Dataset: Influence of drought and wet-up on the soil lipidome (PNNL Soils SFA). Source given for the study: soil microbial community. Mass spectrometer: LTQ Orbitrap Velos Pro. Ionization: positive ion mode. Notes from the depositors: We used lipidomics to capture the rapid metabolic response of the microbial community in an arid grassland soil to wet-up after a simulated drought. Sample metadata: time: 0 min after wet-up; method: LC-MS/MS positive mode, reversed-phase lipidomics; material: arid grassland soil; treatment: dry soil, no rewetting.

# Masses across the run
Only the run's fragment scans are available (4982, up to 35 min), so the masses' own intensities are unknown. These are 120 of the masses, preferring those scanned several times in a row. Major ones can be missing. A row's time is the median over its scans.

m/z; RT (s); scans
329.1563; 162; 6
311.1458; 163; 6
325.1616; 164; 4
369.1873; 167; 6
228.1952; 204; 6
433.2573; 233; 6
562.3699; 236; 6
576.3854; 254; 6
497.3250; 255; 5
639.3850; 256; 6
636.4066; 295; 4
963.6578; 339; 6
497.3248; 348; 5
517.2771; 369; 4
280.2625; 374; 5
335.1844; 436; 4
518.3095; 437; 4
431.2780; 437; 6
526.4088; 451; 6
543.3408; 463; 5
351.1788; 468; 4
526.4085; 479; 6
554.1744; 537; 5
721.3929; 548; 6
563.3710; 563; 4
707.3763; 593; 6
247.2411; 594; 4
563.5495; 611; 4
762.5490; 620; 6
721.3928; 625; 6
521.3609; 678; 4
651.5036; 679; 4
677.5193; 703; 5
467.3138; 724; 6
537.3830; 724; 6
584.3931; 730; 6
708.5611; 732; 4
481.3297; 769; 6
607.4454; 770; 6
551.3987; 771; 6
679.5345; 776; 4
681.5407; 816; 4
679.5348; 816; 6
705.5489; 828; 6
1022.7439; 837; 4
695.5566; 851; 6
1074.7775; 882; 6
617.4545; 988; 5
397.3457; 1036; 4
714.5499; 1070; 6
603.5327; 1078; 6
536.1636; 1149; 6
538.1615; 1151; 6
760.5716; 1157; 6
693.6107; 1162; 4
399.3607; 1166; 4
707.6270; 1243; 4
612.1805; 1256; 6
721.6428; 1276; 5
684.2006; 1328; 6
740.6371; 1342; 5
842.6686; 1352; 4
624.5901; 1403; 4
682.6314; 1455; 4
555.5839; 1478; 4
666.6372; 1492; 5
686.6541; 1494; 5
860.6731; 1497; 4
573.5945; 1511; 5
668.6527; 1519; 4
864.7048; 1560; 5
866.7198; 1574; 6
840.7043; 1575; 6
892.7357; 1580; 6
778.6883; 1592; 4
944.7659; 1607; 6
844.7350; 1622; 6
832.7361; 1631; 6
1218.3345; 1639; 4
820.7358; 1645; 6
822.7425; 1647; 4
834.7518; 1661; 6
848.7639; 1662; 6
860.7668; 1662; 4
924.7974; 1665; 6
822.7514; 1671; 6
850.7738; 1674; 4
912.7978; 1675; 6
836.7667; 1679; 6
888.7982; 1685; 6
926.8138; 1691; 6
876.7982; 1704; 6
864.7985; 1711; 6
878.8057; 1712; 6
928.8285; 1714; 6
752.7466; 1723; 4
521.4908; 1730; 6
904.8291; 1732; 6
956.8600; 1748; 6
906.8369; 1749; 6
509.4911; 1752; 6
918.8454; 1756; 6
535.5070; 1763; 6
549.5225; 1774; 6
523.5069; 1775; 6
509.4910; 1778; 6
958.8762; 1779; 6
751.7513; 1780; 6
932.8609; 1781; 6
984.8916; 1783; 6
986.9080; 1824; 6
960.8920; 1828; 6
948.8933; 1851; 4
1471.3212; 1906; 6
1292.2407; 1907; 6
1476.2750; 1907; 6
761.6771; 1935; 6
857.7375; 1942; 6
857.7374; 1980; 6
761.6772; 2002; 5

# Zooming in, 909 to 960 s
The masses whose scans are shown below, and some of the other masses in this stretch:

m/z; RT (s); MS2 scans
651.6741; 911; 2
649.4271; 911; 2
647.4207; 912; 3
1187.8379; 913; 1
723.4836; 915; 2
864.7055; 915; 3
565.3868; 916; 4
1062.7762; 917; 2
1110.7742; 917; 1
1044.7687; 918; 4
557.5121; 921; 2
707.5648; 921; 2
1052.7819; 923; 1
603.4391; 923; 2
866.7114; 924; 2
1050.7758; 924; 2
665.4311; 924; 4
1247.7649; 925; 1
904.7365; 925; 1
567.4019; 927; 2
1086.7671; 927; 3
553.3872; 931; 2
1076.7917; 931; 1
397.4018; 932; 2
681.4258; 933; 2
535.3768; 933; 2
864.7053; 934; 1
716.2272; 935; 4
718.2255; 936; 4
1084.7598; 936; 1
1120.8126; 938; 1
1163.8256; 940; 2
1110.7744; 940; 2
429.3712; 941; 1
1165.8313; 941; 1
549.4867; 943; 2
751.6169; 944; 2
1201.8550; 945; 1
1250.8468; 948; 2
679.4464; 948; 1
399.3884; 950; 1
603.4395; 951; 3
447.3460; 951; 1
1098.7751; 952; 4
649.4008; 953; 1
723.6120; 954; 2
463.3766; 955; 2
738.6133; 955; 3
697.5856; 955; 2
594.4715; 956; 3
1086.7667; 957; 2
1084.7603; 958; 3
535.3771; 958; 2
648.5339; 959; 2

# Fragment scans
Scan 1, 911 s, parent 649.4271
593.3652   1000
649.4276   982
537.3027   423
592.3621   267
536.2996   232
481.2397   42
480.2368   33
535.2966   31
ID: Mass differences fit C4H8 to 593.3652. Formula candidates: C35H62NaO9+ 0.18; C37H61O9+ 0.15.

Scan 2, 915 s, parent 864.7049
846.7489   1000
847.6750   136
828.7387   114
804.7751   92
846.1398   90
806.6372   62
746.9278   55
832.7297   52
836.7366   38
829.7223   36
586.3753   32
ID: Tentative composition C55H94NO6+. Some main peaks are unassigned, so the spectrum may be mixed.

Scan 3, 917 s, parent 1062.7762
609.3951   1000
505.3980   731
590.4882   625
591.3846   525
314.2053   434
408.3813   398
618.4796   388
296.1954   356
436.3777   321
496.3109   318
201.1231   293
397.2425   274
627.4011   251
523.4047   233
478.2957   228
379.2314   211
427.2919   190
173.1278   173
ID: By mass alone: 173.1278 C8H17N2O2+.

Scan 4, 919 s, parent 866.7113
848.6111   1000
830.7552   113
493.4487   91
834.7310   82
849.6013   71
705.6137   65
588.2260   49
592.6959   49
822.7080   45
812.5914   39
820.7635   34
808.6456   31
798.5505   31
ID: Tentative composition C55H94NO6+. What was isolated is the M+2 isotope of that ion.

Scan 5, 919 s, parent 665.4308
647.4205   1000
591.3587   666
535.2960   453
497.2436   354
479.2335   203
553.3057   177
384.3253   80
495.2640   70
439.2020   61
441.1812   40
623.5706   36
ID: Mass differences fit H2O to 647.4205. Formula candidates: C31H61N4O11+ 0.33.

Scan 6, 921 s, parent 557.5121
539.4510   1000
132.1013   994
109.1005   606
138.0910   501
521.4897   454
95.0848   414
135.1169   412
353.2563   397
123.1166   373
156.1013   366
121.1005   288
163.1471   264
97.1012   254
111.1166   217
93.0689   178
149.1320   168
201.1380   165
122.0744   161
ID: Tentative composition C34H69O5+.

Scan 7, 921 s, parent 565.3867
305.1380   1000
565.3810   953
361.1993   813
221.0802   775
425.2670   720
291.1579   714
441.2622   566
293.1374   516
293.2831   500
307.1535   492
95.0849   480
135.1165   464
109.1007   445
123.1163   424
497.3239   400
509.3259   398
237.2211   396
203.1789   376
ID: Tentative composition C36H53O5+.
Peaks: 565.3810 = C36H53O5+ (precursor); 509.3259 = C32H45O5+; 497.3239 = C31H45O5+; 441.2622 = C27H37O5+; 425.2670 = C27H37O4+; 361.1993 = C21H29O5+; 307.1535 = C17H23O5+; 305.1380 = C17H21O5+; 293.2831 = C20H37O+; 293.1374 = C16H21O5+; 291.1579 = C17H23O4+; 237.2211 = C16H29O+; 221.0802 = C12H13O4+; 203.1789 = C15H23+; 135.1165 = C10H15+; 123.1163 = C9H15+; 109.1007 = C8H13+; 95.0849 = C7H11+

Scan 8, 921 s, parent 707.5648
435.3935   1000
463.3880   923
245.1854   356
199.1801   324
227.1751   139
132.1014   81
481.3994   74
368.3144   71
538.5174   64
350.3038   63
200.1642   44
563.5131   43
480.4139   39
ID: By mass alone: 132.1014 C6H14NO2+. Formula candidates: C40H75N4O6+ 0.09.

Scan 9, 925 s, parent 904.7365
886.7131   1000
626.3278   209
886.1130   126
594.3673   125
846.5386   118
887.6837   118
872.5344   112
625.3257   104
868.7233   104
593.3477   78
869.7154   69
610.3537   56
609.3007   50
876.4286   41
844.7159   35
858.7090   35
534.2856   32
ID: Tentative composition C58H98NO6+.

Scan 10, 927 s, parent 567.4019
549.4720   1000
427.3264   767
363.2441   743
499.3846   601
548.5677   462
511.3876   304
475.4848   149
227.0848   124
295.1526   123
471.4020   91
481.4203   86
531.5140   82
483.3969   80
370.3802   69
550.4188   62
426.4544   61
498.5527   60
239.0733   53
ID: Tentative composition C36H55O5+. This scan alone may not settle the call. Some main peaks are unassigned, so the spectrum may be mixed.

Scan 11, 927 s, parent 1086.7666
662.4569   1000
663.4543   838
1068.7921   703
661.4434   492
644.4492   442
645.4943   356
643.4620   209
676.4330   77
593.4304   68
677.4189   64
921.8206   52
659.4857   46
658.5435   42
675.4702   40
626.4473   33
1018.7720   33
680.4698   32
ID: Tentative composition C70H104NO8+. Another ion of the same compound would help confirm this.
Peaks: 677.4189 = C45H57O5+; 676.4330 = C45H58NO4+; 663.4543 = C49H59O+; 662.4569 = C45H60NO3+; 661.4434 = C42H61O6+; 659.4857 = C40H67O7+; 645.4943 = C39H67NO6+•; 644.4492 = C38H62NO7+

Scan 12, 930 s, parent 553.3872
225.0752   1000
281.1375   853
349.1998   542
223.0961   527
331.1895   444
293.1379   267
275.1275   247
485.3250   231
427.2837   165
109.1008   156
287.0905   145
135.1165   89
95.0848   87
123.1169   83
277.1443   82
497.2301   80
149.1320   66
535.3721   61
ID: Ion C35H53O5+, likely [M+H]+ of C35H52O5; structure open. Likely class: Prenol lipids.
Peaks: 485.3250 = C30H45O5+; 427.2837 = C27H39O4+; 349.1998 = C20H29O5+; 331.1895 = C20H27O4+; 293.1379 = C16H21O5+; 287.0905 = C16H15O5+; 281.1375 = C15H21O5+; 275.1275 = C16H19O4+; 225.0752 = C11H13O5+; 223.0961 = C12H15O4+; 149.1320 = C11H17+; 135.1165 = C10H15+; 123.1169 = C9H15+; 109.1008 = C8H13+; 95.0848 = C7H11+

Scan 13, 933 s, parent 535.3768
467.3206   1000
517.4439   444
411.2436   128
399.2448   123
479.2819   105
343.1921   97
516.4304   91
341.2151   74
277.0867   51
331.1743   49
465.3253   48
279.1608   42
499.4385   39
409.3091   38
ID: Tentative composition C35H51O4+. This scan alone may not settle the call. Some main peaks are unassigned, so the spectrum may be mixed.

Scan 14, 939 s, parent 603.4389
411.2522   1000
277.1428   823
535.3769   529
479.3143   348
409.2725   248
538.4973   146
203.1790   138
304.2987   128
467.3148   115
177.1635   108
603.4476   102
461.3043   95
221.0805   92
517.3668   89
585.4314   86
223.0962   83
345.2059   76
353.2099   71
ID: Tentative composition C40H59O4+.
Peaks: 535.3769 = C35H51O4+; 517.3668 = C35H49O3+; 479.3143 = C31H43O4+; 467.3148 = C30H43O4+; 461.3043 = C31H41O3+; 411.2522 = C26H35O4+; 409.2725 = C27H37O3+; 353.2099 = C23H29O3+; 345.2059 = C21H29O4+; 277.1428 = C16H21O4+; 223.0962 = C12H15O4+; 221.0805 = C12H13O4+; 203.1790 = C15H23+; 177.1635 = C13H21+

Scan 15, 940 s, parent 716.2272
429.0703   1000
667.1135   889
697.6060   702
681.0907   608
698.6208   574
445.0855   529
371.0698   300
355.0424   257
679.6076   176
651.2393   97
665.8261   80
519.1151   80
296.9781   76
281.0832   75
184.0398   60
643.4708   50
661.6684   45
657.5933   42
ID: Reads as siloxane background ion. This scan alone may not settle the call.

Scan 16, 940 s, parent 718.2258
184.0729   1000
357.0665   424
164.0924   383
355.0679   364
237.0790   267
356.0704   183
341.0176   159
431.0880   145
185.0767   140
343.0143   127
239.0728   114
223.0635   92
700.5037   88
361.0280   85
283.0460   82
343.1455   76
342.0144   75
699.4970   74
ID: By mass alone: 164.0924 C7H10N5+.

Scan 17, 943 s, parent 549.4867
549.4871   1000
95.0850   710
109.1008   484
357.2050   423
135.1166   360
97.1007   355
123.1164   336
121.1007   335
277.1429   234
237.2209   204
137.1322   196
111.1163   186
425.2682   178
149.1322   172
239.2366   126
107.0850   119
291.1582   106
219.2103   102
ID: Tentative composition C35H65O4+. This scan alone may not settle the call.
Peaks: 549.4871 = C35H65O4+ (precursor); 239.2366 = C16H31O+; 237.2209 = C16H29O+; 219.2103 = C16H27+; 149.1322 = C11H17+; 137.1322 = C10H17+; 135.1166 = C10H15+; 123.1164 = C9H15+; 121.1007 = C9H13+; 111.1163 = C8H15+; 109.1008 = C8H13+; 107.0850 = C8H11+; 97.1007 = C7H13+; 95.0850 = C7H11+

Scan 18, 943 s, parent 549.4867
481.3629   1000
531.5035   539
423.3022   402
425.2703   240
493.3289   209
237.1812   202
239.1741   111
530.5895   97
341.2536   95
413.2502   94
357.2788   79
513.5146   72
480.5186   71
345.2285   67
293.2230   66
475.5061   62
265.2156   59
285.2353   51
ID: Tentative composition C35H65O4+. This scan alone may not settle the call. Some main peaks are unassigned, so the spectrum may be mixed.

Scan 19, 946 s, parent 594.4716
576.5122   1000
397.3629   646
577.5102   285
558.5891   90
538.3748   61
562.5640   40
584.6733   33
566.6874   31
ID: Tentative composition C35H64NO6+. This scan alone may not settle the call. Some main peaks are unassigned, so the spectrum may be mixed.

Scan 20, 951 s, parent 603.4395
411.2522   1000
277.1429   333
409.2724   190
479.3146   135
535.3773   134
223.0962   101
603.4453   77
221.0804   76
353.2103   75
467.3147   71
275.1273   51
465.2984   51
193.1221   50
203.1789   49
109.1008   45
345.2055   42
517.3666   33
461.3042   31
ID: Tentative composition C40H59O4+.
Peaks: 603.4453 = C40H59O4+ (precursor); 535.3773 = C35H51O4+; 479.3146 = C31H43O4+; 467.3147 = C30H43O4+; 465.2984 = C30H41O4+; 411.2522 = C26H35O4+; 409.2724 = C27H37O3+; 353.2103 = C23H29O3+; 345.2055 = C21H29O4+; 277.1429 = C16H21O4+; 275.1273 = C16H19O4+; 223.0962 = C12H15O4+; 221.0804 = C12H13O4+; 203.1789 = C15H23+; 193.1221 = C12H17O2+; 109.1008 = C8H13+

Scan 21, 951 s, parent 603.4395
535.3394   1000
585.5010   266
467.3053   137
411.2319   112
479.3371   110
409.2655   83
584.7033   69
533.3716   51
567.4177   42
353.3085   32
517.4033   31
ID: Tentative composition C40H59O4+. This scan alone may not settle the call. Some main peaks are unassigned, so the spectrum may be mixed.

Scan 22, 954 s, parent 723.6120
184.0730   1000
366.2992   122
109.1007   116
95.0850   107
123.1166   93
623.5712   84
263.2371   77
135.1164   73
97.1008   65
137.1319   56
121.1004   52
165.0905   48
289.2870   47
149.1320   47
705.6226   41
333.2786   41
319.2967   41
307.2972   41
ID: By mass alone: 137.1319 C10H17+, 135.1164 C10H15+, 123.1166 C9H15+, 121.1004 C9H13+, 109.1007 C8H13+, 97.1008 C7H13+, 95.0850 C7H11+.

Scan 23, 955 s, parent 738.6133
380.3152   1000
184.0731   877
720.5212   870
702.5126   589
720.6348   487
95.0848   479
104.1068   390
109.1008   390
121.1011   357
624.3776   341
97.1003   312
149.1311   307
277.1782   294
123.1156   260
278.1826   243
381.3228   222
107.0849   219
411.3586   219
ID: By mass alone: 121.1011 C9H13+, 109.1008 C8H13+, 107.0849 C8H11+, 104.1068 C5H14NO+, 97.1003 C7H13+, 95.0848 C7H11+. Commonly read as 104.1068 (choline), though other structures fit.

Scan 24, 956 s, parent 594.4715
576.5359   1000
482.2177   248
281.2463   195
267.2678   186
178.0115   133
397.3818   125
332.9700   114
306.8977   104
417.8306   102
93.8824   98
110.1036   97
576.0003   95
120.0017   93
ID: Tentative composition C35H64NO6+.

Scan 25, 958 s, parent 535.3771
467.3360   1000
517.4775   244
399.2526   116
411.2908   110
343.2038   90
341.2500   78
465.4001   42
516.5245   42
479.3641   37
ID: Tentative composition C35H51O4+. This scan alone may not settle the call. Some main peaks are unassigned, so the spectrum may be mixed.

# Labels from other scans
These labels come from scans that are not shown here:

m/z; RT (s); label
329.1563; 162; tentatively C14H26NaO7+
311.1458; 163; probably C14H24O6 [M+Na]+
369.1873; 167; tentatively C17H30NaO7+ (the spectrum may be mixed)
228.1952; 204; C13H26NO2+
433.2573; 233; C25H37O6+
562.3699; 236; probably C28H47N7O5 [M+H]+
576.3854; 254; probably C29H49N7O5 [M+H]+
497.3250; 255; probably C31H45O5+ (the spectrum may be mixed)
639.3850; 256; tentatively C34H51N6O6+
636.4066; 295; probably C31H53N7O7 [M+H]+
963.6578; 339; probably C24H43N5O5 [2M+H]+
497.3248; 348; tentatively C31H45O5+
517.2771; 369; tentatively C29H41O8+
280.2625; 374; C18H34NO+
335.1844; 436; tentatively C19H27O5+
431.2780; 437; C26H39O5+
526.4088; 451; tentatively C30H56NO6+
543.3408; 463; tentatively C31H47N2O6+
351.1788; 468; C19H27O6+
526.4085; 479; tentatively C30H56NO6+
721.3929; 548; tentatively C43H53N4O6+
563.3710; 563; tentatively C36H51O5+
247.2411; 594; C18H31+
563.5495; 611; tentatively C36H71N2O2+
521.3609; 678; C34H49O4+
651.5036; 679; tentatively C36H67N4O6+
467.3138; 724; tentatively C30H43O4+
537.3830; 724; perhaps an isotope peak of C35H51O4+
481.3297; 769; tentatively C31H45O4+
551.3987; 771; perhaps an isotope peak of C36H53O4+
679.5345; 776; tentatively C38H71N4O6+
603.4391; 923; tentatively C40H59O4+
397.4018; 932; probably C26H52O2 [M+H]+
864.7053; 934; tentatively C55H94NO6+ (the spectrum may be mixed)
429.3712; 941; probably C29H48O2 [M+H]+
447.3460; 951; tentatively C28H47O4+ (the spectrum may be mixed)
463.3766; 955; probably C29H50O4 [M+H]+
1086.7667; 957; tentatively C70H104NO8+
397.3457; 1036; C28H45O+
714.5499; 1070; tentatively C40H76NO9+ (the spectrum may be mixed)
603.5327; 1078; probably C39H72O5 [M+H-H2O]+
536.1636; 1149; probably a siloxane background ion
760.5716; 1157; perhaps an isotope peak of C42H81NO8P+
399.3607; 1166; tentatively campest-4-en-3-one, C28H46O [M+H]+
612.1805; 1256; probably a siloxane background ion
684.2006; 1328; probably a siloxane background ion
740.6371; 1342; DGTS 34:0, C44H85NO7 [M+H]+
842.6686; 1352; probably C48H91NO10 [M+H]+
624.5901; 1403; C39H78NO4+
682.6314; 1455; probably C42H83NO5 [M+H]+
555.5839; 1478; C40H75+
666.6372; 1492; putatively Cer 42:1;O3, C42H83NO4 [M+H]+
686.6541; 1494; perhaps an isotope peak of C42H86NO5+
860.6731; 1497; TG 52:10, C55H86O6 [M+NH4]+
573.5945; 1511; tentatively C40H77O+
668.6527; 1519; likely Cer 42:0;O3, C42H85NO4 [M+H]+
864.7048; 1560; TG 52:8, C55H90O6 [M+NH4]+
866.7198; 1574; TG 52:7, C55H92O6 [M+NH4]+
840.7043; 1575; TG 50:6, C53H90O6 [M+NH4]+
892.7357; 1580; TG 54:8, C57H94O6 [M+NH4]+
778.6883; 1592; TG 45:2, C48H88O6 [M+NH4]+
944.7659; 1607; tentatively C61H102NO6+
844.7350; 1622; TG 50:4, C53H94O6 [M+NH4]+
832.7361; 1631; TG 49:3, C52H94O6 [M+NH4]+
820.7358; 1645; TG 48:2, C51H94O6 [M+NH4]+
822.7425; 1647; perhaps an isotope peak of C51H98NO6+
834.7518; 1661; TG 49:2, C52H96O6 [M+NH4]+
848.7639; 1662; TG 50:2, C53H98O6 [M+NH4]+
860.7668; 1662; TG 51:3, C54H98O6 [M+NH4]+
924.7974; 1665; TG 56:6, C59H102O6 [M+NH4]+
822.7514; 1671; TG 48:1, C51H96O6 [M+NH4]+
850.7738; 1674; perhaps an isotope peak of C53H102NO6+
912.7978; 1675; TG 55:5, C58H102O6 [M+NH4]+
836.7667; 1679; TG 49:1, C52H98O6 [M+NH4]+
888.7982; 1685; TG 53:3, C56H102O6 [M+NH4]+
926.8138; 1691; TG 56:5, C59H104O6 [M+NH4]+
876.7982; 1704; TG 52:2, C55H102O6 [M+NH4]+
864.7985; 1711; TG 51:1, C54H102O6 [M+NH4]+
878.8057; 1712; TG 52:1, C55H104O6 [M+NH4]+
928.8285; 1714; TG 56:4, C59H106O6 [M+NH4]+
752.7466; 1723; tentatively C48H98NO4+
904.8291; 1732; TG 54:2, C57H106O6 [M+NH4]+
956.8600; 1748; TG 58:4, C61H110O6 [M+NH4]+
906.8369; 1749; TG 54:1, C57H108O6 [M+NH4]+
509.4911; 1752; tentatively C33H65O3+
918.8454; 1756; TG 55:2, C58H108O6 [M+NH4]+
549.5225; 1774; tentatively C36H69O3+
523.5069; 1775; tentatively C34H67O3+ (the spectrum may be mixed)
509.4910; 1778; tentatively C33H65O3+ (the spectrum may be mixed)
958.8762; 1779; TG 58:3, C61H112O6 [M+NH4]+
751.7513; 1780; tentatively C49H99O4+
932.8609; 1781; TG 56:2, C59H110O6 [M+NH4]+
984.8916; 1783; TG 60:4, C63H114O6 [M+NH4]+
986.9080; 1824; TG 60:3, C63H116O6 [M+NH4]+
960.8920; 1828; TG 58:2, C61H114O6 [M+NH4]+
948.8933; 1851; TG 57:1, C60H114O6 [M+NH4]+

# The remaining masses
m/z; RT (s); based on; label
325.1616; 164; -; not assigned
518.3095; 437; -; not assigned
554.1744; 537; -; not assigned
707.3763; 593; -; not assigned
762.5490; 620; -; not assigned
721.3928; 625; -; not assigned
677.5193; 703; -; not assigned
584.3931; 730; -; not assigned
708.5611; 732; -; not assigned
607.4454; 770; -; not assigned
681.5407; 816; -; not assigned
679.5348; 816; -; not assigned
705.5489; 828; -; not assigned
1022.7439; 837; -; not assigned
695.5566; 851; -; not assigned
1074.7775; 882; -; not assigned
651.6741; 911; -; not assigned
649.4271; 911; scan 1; not assigned
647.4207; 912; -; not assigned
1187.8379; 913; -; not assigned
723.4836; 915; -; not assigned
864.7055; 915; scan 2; tentatively C55H94NO6+ (the spectrum may be mixed)
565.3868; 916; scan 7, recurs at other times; tentatively C36H53O5+ (perhaps background, or a peak's tail)
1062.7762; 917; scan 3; not assigned
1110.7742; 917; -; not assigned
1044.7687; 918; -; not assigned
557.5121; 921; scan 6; tentatively C34H69O5+
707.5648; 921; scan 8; not assigned
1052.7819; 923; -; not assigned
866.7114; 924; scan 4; perhaps an isotope peak of C55H94NO6+
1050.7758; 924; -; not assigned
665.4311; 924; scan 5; not assigned
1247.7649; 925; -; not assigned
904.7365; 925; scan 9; tentatively C58H98NO6+
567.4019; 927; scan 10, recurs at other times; tentatively C36H55O5+ (the spectrum may be mixed) (perhaps background, or a peak's tail)
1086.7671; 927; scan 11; tentatively C70H104NO8+
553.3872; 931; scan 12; probably C35H52O5 [M+H]+
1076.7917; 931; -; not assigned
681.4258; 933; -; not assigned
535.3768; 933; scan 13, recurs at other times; tentatively C35H51O4+ (the spectrum may be mixed) (perhaps background, or a peak's tail)
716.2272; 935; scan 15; probably a siloxane background ion
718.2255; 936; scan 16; not assigned
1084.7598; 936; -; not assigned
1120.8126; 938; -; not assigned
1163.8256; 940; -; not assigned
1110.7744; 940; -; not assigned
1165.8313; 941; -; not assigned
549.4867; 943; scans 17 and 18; tentatively C35H65O4+
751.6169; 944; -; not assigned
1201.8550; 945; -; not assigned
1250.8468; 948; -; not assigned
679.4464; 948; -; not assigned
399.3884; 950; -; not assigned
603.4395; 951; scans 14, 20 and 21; tentatively C40H59O4+
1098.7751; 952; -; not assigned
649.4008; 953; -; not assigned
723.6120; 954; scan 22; not assigned
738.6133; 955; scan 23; not assigned
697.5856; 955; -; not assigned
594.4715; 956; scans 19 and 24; tentatively C35H64NO6+ (the spectrum may be mixed)
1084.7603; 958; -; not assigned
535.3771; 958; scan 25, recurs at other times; tentatively C35H51O4+ (the spectrum may be mixed) (perhaps background, or a peak's tail)
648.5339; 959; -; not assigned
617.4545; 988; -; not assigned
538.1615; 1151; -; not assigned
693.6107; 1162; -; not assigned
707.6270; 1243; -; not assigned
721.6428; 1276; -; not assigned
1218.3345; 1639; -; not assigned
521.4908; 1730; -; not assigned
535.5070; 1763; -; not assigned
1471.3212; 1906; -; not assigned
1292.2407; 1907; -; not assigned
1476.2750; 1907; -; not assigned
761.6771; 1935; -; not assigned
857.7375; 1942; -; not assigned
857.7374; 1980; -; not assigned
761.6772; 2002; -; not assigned